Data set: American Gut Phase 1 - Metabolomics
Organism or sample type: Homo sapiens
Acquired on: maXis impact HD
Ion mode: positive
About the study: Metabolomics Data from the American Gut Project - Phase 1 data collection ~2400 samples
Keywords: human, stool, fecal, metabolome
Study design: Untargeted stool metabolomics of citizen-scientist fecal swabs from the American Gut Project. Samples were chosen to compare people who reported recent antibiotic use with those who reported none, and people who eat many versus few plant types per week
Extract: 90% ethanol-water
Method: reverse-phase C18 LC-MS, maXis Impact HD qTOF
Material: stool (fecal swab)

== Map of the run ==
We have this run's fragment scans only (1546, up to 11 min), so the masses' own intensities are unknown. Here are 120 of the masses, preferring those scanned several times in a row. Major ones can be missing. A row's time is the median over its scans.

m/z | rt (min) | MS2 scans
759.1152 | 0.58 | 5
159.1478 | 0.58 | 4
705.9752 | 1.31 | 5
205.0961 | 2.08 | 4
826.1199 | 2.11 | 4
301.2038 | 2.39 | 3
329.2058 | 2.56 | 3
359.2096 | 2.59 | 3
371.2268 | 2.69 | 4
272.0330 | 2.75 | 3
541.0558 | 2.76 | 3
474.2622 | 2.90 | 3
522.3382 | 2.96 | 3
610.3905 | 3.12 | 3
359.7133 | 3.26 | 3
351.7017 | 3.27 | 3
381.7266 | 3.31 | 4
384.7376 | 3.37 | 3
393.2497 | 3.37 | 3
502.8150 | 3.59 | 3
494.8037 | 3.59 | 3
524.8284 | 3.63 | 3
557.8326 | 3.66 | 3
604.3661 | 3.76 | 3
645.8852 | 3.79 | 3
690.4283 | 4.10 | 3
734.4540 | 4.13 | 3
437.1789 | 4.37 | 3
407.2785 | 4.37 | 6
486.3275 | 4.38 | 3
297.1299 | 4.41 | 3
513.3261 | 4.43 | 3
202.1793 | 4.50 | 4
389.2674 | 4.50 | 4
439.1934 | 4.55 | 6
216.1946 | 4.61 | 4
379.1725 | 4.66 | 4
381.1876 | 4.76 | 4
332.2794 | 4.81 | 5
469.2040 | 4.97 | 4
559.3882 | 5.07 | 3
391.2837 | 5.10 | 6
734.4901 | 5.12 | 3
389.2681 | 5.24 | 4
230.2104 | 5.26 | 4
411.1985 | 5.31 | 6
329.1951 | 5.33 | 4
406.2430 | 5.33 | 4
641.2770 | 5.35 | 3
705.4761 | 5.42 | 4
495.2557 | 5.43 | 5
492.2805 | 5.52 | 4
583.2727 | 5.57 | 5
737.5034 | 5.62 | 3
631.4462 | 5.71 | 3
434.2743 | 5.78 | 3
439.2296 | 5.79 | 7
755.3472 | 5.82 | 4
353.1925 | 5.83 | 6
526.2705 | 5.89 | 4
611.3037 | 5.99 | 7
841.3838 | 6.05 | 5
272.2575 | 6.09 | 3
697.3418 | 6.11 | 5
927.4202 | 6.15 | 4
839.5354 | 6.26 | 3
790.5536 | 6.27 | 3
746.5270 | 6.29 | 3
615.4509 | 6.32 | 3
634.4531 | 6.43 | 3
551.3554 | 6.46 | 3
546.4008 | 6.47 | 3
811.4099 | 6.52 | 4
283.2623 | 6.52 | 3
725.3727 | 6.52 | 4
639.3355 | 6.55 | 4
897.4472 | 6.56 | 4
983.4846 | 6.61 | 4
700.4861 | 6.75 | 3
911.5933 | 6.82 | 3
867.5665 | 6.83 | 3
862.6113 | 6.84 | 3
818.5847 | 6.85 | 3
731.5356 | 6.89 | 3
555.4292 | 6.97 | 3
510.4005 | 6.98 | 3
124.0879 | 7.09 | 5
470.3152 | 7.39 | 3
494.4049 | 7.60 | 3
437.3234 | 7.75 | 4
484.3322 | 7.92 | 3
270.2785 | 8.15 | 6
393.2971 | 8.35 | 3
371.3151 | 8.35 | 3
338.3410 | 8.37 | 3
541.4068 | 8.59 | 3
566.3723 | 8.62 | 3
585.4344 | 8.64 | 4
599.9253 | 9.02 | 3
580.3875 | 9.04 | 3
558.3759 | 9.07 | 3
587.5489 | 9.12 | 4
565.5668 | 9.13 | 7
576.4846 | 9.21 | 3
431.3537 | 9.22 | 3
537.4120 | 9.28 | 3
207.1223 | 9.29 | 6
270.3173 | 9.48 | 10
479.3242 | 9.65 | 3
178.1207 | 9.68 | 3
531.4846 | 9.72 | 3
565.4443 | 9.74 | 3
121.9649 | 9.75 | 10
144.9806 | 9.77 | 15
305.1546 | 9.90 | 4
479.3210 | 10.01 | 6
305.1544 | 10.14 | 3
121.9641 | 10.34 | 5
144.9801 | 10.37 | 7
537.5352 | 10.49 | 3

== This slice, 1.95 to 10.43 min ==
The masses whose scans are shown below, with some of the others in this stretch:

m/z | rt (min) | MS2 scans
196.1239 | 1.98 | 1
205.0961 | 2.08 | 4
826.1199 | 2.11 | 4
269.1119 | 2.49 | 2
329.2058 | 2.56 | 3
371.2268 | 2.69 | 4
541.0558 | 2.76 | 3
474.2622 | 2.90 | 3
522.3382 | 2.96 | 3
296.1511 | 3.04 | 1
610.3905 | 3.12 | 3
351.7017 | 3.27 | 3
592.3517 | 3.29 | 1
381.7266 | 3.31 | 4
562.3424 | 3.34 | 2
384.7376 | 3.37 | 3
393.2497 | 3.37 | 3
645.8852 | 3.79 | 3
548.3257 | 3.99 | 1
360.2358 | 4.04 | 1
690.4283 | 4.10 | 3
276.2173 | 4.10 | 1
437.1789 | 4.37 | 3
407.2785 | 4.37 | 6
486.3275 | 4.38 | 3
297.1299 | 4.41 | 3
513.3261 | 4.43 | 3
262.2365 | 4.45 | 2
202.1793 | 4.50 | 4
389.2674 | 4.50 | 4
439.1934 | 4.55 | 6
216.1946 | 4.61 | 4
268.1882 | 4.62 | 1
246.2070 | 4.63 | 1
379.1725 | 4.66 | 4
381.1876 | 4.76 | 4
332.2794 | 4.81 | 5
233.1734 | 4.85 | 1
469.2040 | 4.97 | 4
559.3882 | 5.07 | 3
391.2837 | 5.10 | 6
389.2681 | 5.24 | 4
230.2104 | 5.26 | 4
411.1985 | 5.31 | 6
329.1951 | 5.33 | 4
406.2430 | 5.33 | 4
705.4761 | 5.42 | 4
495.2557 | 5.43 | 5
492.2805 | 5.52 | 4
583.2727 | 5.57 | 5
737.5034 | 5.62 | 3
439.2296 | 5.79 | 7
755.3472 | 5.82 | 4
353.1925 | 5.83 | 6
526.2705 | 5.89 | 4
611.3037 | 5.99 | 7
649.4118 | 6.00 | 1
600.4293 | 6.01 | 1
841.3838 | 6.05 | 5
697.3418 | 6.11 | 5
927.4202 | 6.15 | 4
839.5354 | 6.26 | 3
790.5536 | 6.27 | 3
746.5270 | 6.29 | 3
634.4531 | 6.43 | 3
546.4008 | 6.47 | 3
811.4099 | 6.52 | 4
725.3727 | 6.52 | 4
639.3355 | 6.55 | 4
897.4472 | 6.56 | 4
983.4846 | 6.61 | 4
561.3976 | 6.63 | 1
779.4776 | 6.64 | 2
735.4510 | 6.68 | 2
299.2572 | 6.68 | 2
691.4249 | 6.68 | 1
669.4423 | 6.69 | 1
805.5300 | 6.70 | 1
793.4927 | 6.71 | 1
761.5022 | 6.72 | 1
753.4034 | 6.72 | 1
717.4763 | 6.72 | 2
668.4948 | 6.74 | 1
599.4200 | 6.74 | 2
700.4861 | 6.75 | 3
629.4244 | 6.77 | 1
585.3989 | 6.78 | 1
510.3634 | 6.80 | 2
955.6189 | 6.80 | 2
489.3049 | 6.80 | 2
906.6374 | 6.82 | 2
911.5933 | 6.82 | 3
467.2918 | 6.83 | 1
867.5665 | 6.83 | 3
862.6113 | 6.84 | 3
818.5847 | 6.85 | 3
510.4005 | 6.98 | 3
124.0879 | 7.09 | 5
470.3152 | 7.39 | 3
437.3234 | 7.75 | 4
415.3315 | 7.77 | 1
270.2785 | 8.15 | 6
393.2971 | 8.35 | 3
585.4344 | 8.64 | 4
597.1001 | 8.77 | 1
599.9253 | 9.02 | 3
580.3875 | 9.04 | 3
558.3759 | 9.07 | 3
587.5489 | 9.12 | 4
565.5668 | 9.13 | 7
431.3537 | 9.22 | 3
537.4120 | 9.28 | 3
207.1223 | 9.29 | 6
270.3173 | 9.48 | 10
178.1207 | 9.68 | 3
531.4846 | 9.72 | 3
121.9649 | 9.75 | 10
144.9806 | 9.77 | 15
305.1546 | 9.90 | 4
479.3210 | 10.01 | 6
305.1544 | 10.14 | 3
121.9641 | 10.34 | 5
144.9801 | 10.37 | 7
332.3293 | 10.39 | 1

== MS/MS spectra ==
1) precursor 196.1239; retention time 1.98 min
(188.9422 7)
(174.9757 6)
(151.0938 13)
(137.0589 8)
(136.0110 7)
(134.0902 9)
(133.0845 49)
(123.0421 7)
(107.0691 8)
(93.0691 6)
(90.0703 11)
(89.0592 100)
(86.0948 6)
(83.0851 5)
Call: No confident match or formula.

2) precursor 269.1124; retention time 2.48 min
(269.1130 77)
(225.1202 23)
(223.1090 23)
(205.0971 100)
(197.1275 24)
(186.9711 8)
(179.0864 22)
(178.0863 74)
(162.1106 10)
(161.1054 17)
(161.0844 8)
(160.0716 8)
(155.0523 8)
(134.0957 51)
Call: Precursor loses CH2O2 + H2O to 205.0971. Tentative formulas, best first: C12H17N2O5+ 0.55. The first would be C12H16N2O5 as [M+H]+. If C12H17N2O5+: fragment formulas: 205.0971 C11H13N2O2+, 197.1275 C10H17N2O2+, 178.0863 C10H12NO2+, 134.0957 C9H12N+.

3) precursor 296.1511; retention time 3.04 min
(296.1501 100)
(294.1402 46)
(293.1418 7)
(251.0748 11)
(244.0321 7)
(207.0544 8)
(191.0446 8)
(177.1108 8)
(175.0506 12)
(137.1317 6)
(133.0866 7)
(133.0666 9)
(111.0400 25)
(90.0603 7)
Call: Small ions: 137.1317 C10H17+, 133.0866 C6H13O3+. Possible markers: 133.0866 (polyethylene glycol unit).

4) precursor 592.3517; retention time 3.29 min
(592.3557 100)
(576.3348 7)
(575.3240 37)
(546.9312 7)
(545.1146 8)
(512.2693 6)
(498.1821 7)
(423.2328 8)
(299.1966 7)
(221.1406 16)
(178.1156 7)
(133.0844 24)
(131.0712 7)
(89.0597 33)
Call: Best ion formula, uncertain: C25H54NO14+. This scan alone may not settle the call.

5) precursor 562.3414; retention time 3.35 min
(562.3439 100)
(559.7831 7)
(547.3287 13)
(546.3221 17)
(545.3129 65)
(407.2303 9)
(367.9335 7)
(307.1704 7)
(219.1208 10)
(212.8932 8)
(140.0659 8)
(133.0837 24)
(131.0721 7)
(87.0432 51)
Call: Likely formula C24H48O13 ([M+NH4]+, ion C24H52NO13+). Confidence 0.93. Class: Organooxygen compounds. This scan alone may not settle the call.
Possible structures for C24H48O13 [M+NH4]+ (probability):
- CC(=O)OCCOCCOCCOCCOCCOCCOCCOCCOCCOCCOCCO (in silico) (0.19)
- other (0.81)
Annotated peaks:
- 87.0432: C4H7O2+
- 307.1704: C21H23O2+
- 545.3129: C24H49O13+
- 562.3439: C24H52NO13+ (precursor)

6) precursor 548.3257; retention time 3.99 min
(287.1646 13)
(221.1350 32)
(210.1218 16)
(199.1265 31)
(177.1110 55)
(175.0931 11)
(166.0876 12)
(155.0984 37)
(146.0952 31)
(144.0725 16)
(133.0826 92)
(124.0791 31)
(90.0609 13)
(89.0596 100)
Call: Small ions: 89.0596 C4H9O2+. Possible markers: 89.0596 (polyethylene glycol unit).

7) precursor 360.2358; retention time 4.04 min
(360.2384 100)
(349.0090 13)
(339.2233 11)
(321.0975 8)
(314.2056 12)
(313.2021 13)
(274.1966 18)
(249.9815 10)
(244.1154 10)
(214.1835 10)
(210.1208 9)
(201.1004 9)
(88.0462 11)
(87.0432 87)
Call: Small ions: 87.0432 C4H7O2+.

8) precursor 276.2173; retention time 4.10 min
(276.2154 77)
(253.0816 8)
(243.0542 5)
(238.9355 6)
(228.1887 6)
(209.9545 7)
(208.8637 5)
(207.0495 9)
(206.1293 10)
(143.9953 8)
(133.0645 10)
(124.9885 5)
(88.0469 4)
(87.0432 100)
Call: Small ions: 87.0432 C4H7O2+. Tentative formulas, best first: C14H30NO4+ 0.11.

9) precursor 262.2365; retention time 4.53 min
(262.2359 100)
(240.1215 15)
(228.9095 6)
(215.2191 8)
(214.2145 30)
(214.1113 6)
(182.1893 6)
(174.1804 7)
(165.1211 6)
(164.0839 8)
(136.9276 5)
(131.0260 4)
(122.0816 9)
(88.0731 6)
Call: Best ion formula, uncertain: C14H32NO3+. This scan alone may not settle the call.

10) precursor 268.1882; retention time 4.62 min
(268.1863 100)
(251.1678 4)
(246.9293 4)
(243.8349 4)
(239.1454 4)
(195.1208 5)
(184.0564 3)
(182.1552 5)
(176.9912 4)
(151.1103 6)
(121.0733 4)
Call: Best ion formula, uncertain: C13H27NNaO3+. This ion alone may not settle the call.

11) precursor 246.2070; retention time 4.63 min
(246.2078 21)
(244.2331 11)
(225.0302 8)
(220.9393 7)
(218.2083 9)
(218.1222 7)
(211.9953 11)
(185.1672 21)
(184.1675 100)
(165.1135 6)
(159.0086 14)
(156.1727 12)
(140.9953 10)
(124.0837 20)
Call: Best ion formula, uncertain: C13H28NO3+. This scan alone may not settle the call. Some main peaks are unassigned, so the spectrum may be mixed.

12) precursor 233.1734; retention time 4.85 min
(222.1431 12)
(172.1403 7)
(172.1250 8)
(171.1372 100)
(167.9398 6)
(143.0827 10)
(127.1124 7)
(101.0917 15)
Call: Likely formula C12H24O4 ([M+H]+, ion C12H25O4+). This scan alone may not settle the call. Confidence 0.77.
Possible structures for C12H24O4 [M+H]+ (probability):
- 2-(2-hydroxyethoxy)ethyl octanoate, CCCCCCCC(=O)OCCOCCO (0.43)
- other (0.57)
Annotated peaks:
- 127.1124: C8H15O+
- 171.1372: C10H19O2+

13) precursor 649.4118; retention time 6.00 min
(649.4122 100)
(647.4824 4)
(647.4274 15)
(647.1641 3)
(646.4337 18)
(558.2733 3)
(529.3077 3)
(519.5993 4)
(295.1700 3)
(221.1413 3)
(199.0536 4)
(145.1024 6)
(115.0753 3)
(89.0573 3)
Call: Best ion formula, uncertain: C31H62NaO12+. This ion alone may not settle the call.

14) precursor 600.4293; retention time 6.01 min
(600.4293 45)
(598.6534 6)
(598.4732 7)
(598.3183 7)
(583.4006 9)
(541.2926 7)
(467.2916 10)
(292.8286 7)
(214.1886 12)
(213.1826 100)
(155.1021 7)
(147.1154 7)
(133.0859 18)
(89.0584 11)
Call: Ion formula C29H62NO11+; adduct and structure open. This scan alone may not settle the call. Some main peaks are unassigned, so the spectrum may be mixed.

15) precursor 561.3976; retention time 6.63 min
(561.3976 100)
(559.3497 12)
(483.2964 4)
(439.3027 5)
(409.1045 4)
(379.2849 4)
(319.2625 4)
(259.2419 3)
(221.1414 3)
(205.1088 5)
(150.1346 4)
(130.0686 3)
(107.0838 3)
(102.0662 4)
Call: Best ion formula, uncertain: C28H58NaO9+. This scan alone may not settle the call.

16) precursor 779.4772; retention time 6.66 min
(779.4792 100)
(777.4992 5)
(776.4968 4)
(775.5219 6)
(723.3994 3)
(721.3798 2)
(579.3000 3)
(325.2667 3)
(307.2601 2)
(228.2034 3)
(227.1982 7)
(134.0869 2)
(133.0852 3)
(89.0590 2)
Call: Small ions: 89.0590 C4H9O2+. Possible markers: 89.0590 (polyethylene glycol unit).

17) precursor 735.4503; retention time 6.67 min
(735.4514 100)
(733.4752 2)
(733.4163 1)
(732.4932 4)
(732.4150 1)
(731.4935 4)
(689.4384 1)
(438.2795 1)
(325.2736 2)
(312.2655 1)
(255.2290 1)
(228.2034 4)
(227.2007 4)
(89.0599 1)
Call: Best ion formula, uncertain: C35H68NaO14+. This ion alone may not settle the call.

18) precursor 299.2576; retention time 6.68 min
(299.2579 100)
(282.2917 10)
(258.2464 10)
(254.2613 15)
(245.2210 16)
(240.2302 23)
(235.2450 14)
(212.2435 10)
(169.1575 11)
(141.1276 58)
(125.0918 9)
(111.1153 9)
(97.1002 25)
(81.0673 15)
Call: Ion formula C18H35O3+; adduct and structure open.

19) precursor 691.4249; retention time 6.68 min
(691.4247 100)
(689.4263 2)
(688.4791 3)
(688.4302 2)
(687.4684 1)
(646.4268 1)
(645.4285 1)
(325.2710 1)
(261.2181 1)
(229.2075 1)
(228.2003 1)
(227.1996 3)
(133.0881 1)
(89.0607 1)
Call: Best ion formula, uncertain: C33H64NaO13+. This ion alone may not settle the call.

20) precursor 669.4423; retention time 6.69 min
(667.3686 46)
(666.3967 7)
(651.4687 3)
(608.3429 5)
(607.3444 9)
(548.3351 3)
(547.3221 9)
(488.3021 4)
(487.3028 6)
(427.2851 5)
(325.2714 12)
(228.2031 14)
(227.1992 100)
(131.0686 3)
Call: Likely formula C33H64O13 ([M+H]+, ion C33H65O13+). Confidence 0.74.
Possible structures for C33H64O13 [M+H]+ (probability):
- CCCCCCCCCCCC(=O)OCCOCCOCCOCCOCCOCCOCCOCCOCCOCCC(=O)O (0.34)
- CCCCCCCCCCCC(=O)OCCOCCOCCOCCOCCOCCOCCOCCOCCOCC(=O)OC (0.23)
- other (0.43)
Annotated peaks:
- 227.1992: C14H27O2+
- 325.2714: C20H37O3+

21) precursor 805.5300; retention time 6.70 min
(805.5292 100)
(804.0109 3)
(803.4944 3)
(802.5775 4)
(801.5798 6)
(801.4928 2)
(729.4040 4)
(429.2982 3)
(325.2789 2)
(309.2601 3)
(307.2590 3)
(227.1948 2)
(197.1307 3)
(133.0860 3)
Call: Small ions: 133.0860 C6H13O3+. Possible markers: 133.0860 (polyethylene glycol unit).

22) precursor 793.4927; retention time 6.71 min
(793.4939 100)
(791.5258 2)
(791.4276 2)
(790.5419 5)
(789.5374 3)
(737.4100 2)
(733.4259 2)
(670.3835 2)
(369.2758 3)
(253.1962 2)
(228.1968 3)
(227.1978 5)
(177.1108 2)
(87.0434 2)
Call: Ion formula C38H74NaO15+; adduct and structure open. This ion alone may not settle the call.

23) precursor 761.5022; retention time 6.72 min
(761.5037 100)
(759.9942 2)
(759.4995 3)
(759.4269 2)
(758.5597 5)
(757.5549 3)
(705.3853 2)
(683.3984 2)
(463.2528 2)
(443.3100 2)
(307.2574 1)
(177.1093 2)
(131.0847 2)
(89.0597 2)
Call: Best ion formula, uncertain: C40H73O13+. This scan alone may not settle the call.

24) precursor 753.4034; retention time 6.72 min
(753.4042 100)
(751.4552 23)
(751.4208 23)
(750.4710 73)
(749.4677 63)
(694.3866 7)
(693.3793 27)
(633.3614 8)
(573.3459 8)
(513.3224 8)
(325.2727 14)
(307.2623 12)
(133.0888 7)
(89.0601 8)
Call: Precursor loses C2H4O2 to 693.3793. Small ions: 89.0601 C4H9O2+.

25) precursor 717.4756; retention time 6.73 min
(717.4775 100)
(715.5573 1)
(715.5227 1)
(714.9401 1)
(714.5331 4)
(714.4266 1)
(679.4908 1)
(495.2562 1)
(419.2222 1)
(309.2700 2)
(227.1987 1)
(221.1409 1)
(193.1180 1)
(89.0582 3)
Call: Best ion formula, uncertain: C38H69O12+. This scan alone may not settle the call.

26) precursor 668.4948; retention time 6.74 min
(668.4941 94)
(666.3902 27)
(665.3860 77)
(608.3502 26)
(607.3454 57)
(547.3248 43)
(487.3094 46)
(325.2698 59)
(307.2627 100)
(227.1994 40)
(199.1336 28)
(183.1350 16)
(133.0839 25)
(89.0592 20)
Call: Best ion formula, uncertain: C34H70NO11+. This spectrum alone may not be enough to confirm it.

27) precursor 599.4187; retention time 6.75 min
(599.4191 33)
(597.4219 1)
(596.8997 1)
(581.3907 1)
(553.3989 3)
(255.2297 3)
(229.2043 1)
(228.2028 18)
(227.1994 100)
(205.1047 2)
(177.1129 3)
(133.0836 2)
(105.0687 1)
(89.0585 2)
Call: Best ion formula, uncertain: C33H59O9+. This scan alone may not settle the call. Confidence 0.82.
Possible structures for C33H60O10 [M+H-H2O]+ (probability):
- Nonoxynol-9, CCCCCCCCCc1ccc(OCCOCCOCCOCCOCCOCCOCCOCCOCCO)cc1 (0.19)
- other (0.81)
Annotated peaks:
- 227.1994: C14H27O2+
- 599.4191: C33H59O9+ (precursor)

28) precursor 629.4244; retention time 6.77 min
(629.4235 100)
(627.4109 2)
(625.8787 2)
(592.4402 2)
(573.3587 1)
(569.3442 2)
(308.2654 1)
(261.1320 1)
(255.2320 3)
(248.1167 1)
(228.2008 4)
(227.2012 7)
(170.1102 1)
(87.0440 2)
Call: Best ion formula, uncertain: C34H61O10+. This scan alone may not settle the call.

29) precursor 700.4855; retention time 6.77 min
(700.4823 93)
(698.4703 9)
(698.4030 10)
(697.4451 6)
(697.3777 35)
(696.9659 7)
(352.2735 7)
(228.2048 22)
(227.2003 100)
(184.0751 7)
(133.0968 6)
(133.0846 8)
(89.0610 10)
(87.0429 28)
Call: Tentatively CCCCCCCCCCCC(=O)OCCOCCOCCOCCOCCOCCOCCOCCOCCOCCOC(C)=O or a related isomer (C34H66O13, [M+NH4]+). This scan alone may not settle the call. Confidence 0.69.
Annotated peaks:
- 87.0429: C4H7O2+
- 184.0751: C12H10NO+
- 227.2003: C14H27O2+
- 700.4823: C34H70NO13+ (precursor)

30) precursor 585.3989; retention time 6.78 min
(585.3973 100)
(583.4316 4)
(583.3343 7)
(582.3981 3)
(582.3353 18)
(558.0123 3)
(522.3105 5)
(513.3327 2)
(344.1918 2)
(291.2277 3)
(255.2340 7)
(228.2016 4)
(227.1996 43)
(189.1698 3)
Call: Best ion formula, uncertain: C32H57O9+. This scan alone may not settle the call. Confidence 0.77.
Possible structures for C32H56O9 [M+H]+ (probability):
- CCCCCCCCCCCC(=O)OCCOCCOCCOCCOCCOCCOCCOc1ccccc1 (0.10)
- other (0.90)
Annotated peaks:
- 227.1996: C14H27O2+
- 585.3973: C32H57O9+ (precursor)

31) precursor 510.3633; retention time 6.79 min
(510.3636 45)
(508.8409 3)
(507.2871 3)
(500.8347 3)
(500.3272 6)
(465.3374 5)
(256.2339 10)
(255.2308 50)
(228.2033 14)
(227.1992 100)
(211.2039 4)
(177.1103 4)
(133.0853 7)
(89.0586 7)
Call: Best ion formula, uncertain: C25H52NO9+. Confidence 0.66.
Possible structures for C25H48O9 [M+NH4]+ (probability):
- CCCCCCCCCCCC(=O)OCCOCCOCCOCCOCCOCC(=O)OC (0.42)
- CCCCCCCCCCCC(=O)OCCOCCOCCOCCOCCOCCC(=O)O (0.12)
- other (0.46)
Annotated peaks:
- 89.0586: C4H9O2+
- 133.0853: C6H13O3+
- 211.2039: C14H27O+
- 227.1992: C14H27O2+
- 255.2308: C16H31O2+
- 510.3636: C25H52NO9+ (precursor)

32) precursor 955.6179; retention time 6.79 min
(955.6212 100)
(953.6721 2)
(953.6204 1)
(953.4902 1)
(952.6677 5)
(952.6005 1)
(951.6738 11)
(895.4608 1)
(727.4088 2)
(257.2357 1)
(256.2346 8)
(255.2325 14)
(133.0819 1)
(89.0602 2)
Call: Ion formula C46H92NaO18+; adduct and structure open. This ion alone may not settle the call.

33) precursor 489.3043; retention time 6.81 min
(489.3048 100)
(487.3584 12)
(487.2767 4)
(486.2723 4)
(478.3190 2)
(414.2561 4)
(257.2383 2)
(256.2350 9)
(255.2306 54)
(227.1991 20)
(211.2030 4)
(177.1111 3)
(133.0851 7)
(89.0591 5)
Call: Best ion formula, uncertain: C25H45O9+. This spectrum alone may not be enough to confirm it. Confidence 0.59.
Annotated peaks:
- 89.0591: C4H9O2+
- 133.0851: C6H13O3+
- 177.1111: C8H17O4+
- 227.1991: C14H27O2+
- 255.2306: C16H31O2+
- 489.3048: C25H45O9+ (precursor)

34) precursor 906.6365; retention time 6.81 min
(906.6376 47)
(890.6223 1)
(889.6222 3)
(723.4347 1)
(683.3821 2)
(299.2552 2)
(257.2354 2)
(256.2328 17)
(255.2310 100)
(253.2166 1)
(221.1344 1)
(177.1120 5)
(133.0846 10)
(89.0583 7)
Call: Best ion formula, uncertain: C44H92NO17+. This ion alone may not settle the call. Confidence 0.69.
Annotated peaks:
- 177.1120: C8H17O4+
- 255.2310: C16H31O2+
- 906.6376: C44H92NO17+ (precursor)

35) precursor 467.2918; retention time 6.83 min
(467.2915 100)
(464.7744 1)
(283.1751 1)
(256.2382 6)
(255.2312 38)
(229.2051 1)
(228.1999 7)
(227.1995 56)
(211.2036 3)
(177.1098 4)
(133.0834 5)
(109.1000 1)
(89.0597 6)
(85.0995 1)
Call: Best ion formula, uncertain: C28H39N2O4+. This scan alone may not settle the call. Confidence 0.76.
Annotated peaks:
- 227.1995: C14H27O2+
- 255.2312: C16H31O2+
- 467.2915: C28H39N2O4+ (precursor)

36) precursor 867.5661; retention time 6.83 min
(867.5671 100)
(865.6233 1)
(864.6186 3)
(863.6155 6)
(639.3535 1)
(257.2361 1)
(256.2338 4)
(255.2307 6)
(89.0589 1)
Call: Best ion formula, uncertain: C42H84NaO16+. This ion alone may not settle the call.

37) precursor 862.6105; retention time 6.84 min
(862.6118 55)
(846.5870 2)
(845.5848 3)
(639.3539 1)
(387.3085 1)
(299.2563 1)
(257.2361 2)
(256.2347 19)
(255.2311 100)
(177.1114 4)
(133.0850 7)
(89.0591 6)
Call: Likely CCCCCCCCCCCCCC(=O)OCCOCCOCCOCCOCCOCCOCCOCCOCCOCCOCCOCCOCCOCCO or a close isomer (C42H84O16, [M+NH4]+). Confidence 0.78. Class: Fatty Acyls.
Annotated peaks:
- 89.0591: C4H9O2+
- 133.0850: C6H13O3+
- 177.1114: C8H17O4+
- 255.2311: C16H31O2+
- 862.6118: C42H88NO16+ (precursor)

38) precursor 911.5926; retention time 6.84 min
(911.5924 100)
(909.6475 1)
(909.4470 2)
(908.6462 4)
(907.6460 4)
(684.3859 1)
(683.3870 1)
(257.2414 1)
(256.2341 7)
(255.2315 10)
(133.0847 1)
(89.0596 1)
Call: Likely CCCCCCCCCCCCCC(=O)OCCOCCOCCOCCOCCOCCOCCOCCOCCOCCOCCOCCOCCOCCOCCO or a close isomer (C44H88O17, [M+Na]+).

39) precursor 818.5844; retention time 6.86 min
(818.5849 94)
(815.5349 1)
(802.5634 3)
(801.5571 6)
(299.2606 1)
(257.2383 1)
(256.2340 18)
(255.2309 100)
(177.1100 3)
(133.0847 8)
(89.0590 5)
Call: Likely CCCCCCCCCCCCCC(=O)OCCOCCOCCOCCOCCOCCOCCOCCOCCOCCOCCOCCOCCO or a close isomer (C40H80O15, [M+NH4]+). Confidence 0.78. Class: Fatty Acyls.
Annotated peaks:
- 89.0590: C4H9O2+
- 133.0847: C6H13O3+
- 255.2309: C16H31O2+
- 801.5571: C40H81O15+
- 818.5849: C40H84NO15+ (precursor)

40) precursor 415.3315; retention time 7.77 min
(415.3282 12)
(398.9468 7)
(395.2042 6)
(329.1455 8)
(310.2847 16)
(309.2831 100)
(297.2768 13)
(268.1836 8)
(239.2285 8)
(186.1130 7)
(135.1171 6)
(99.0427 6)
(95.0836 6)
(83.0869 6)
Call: Best ion formula, uncertain: C26H43N2O2+. This ion alone may not settle the call. Some main peaks are unassigned, so the spectrum may be mixed.

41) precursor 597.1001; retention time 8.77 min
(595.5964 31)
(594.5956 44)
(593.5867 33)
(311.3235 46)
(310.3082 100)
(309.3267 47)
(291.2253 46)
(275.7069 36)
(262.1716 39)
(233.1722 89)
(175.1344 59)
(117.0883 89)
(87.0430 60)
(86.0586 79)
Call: Small ions: 87.0430 C4H7O2+.

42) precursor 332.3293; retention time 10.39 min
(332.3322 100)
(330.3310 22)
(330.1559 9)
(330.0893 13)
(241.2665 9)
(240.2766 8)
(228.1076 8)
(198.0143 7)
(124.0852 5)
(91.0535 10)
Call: Best ion formula, uncertain: C23H42N+. This scan alone may not settle the call.

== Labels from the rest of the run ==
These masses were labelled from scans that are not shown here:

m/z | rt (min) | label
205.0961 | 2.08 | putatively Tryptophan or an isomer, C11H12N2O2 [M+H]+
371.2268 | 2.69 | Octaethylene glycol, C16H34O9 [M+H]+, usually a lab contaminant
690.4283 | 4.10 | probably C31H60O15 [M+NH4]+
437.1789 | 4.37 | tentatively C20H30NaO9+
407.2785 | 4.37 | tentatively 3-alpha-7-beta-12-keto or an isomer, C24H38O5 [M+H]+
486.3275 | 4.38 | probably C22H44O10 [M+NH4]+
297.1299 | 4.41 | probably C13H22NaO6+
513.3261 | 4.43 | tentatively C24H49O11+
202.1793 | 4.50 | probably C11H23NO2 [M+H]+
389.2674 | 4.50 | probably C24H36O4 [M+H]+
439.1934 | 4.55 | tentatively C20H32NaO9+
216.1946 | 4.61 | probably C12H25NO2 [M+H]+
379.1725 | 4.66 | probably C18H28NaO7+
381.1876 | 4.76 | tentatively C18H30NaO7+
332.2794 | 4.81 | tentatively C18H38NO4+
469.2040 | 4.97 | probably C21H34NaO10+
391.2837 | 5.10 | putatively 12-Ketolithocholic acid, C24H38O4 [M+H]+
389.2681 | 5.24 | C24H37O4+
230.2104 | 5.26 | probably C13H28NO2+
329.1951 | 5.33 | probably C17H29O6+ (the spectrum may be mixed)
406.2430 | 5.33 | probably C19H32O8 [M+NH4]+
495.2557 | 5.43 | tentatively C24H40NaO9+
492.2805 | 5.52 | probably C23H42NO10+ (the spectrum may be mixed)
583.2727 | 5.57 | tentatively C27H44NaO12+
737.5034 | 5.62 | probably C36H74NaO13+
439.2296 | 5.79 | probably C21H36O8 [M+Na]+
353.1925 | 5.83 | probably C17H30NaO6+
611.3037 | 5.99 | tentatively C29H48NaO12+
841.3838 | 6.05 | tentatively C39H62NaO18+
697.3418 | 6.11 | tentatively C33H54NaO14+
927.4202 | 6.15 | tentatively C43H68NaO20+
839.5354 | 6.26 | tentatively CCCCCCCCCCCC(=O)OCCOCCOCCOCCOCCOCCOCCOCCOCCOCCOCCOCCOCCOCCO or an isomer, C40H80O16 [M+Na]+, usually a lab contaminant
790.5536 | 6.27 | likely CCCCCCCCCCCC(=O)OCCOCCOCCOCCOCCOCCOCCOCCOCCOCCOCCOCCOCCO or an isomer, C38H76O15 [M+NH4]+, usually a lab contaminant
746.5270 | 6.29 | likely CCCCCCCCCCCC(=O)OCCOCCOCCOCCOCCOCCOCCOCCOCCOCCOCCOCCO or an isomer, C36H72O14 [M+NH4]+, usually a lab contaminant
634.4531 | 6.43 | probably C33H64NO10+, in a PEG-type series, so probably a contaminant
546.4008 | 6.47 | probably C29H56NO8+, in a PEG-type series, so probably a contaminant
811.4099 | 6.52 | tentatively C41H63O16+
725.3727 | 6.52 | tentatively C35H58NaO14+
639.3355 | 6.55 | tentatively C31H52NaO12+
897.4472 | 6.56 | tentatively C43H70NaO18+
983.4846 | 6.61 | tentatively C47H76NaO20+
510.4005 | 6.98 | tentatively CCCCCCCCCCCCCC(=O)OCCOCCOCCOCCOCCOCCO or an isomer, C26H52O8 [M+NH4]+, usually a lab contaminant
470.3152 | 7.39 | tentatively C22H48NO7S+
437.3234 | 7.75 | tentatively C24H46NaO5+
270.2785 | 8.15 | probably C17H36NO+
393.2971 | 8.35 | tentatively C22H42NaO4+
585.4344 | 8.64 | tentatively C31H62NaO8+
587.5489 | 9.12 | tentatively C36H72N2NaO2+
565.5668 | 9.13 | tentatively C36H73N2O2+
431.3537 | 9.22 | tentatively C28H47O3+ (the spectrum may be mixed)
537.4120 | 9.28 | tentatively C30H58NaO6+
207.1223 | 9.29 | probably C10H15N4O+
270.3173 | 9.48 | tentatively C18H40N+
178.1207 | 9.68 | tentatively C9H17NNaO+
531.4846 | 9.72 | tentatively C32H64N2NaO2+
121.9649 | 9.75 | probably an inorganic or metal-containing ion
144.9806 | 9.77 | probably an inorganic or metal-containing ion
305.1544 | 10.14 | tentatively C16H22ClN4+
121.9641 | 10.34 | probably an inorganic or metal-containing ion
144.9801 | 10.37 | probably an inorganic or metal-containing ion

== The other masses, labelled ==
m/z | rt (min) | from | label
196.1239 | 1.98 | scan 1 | not assigned
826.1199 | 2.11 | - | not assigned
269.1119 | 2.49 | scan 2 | not assigned
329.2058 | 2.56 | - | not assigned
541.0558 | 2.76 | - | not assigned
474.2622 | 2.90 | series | likely an ethoxylated polymer, one of a series with steps of C2H4O
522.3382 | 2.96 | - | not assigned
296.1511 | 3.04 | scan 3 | not assigned
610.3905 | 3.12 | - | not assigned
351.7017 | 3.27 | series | likely an ethoxylated polymer, one of a series with steps of C2H4O
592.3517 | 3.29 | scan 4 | tentatively C25H54NO14+
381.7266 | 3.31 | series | likely an ethoxylated polymer, one of a series with steps of C2H4O
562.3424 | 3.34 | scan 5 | probably C24H48O13 [M+NH4]+
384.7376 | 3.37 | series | likely an ethoxylated polymer, one of a series with steps of C2H4O
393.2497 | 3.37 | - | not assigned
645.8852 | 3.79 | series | likely an ethoxylated polymer, one of a series with steps of C2H4O
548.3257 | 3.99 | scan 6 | not assigned
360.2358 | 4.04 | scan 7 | not assigned
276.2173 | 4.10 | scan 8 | not assigned
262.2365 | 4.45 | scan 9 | tentatively C14H32NO3+
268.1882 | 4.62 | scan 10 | tentatively C13H27NNaO3+
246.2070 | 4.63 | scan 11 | tentatively C13H28NO3+ (the spectrum may be mixed)
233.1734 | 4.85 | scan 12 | probably C12H24O4 [M+H]+
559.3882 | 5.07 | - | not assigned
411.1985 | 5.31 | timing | probably [M+Na]+ of the molecule that gives 406.2430 (C19H32O8)
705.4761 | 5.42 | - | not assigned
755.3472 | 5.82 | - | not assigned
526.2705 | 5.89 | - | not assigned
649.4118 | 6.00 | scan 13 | tentatively C31H62NaO12+
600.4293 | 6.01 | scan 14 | probably C29H62NO11+ (the spectrum may be mixed)
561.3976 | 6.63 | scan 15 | tentatively C28H58NaO9+
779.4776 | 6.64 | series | likely an ethoxylated polymer, one of a series with steps of C2H4O
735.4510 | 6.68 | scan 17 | tentatively C35H68NaO14+, in a PEG-type series, so probably a contaminant
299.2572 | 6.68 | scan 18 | probably C18H35O3+
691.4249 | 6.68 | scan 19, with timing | probably [M+Na]+ of the molecule that gives 669.4423 (C33H64O13)
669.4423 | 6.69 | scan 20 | probably C33H64O13 [M+H]+
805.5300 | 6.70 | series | likely an ethoxylated polymer, one of a series with steps of C2H4O
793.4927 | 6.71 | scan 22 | probably C38H74NaO15+
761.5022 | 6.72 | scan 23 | tentatively C40H73O13+, in a PEG-type series, so probably a contaminant
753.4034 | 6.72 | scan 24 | not assigned
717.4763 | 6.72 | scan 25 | tentatively C38H69O12+, in a PEG-type series, so probably a contaminant
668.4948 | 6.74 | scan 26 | tentatively C34H70NO11+
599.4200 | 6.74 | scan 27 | tentatively C33H59O9+
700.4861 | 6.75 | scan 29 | tentatively CCCCCCCCCCCC(=O)OCCOCCOCCOCCOCCOCCOCCOCCOCCOCCOC(C)=O or an isomer, C34H66O13 [M+NH4]+, usually a lab contaminant
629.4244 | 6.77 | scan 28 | tentatively C34H61O10+, in a PEG-type series, so probably a contaminant
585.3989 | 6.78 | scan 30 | tentatively C32H57O9+, in a PEG-type series, so probably a contaminant
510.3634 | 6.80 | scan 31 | tentatively C25H52NO9+
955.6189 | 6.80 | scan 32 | probably C46H92NaO18+
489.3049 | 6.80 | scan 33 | tentatively C25H45O9+
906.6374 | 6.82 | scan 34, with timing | probably [M+NH4]+ of the molecule that gives 911.5933 (C44H88O17), usually a lab contaminant
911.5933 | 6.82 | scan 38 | likely CCCCCCCCCCCCCC(=O)OCCOCCOCCOCCOCCOCCOCCOCCOCCOCCOCCOCCOCCOCCOCCO or an isomer, C44H88O17 [M+Na]+, usually a lab contaminant
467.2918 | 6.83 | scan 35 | tentatively C28H39N2O4+
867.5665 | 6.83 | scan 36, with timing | probably [M+Na]+ of the molecule that gives 862.6113 (C42H84O16), usually a lab contaminant
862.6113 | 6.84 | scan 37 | likely CCCCCCCCCCCCCC(=O)OCCOCCOCCOCCOCCOCCOCCOCCOCCOCCOCCOCCOCCOCCO or an isomer, C42H84O16 [M+NH4]+, usually a lab contaminant
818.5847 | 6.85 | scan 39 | likely CCCCCCCCCCCCCC(=O)OCCOCCOCCOCCOCCOCCOCCOCCOCCOCCOCCOCCOCCO or an isomer, C40H80O15 [M+NH4]+, usually a lab contaminant
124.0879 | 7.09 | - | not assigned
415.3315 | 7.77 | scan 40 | tentatively C26H43N2O2+ (the spectrum may be mixed)
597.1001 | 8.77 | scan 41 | not assigned
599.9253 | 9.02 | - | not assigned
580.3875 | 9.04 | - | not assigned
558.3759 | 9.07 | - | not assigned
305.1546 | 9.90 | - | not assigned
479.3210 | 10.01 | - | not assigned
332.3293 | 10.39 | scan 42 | tentatively C23H42N+

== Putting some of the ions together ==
- At 5.33 min, 2 masses probably come from one molecule, C19H32O8: 406.2430 [M+NH4]+ and 411.1985 [M+Na]+.
- At 6.69 min, 2 masses probably come from one molecule, C33H64O13: 669.4423 [M+H]+ and 691.4249 [M+Na]+.
- At 6.82 min, 2 masses probably come from one molecule, likely CCCCCCCCCCCCCC(=O)OCCOCCOCCOCCOCCOCCOCCOCCOCCOCCOCCOCCOCCOCCOCCO or an isomer (C44H88O17), usually a lab contaminant: 911.5933 [M+Na]+ and 906.6374 [M+NH4]+.
- At 6.84 min, 2 masses probably come from one molecule, likely CCCCCCCCCCCCCC(=O)OCCOCCOCCOCCOCCOCCOCCOCCOCCOCCOCCOCCOCCOCCO or an isomer (C42H84O16), usually a lab contaminant: 862.6113 [M+NH4]+ and 867.5665 [M+Na]+.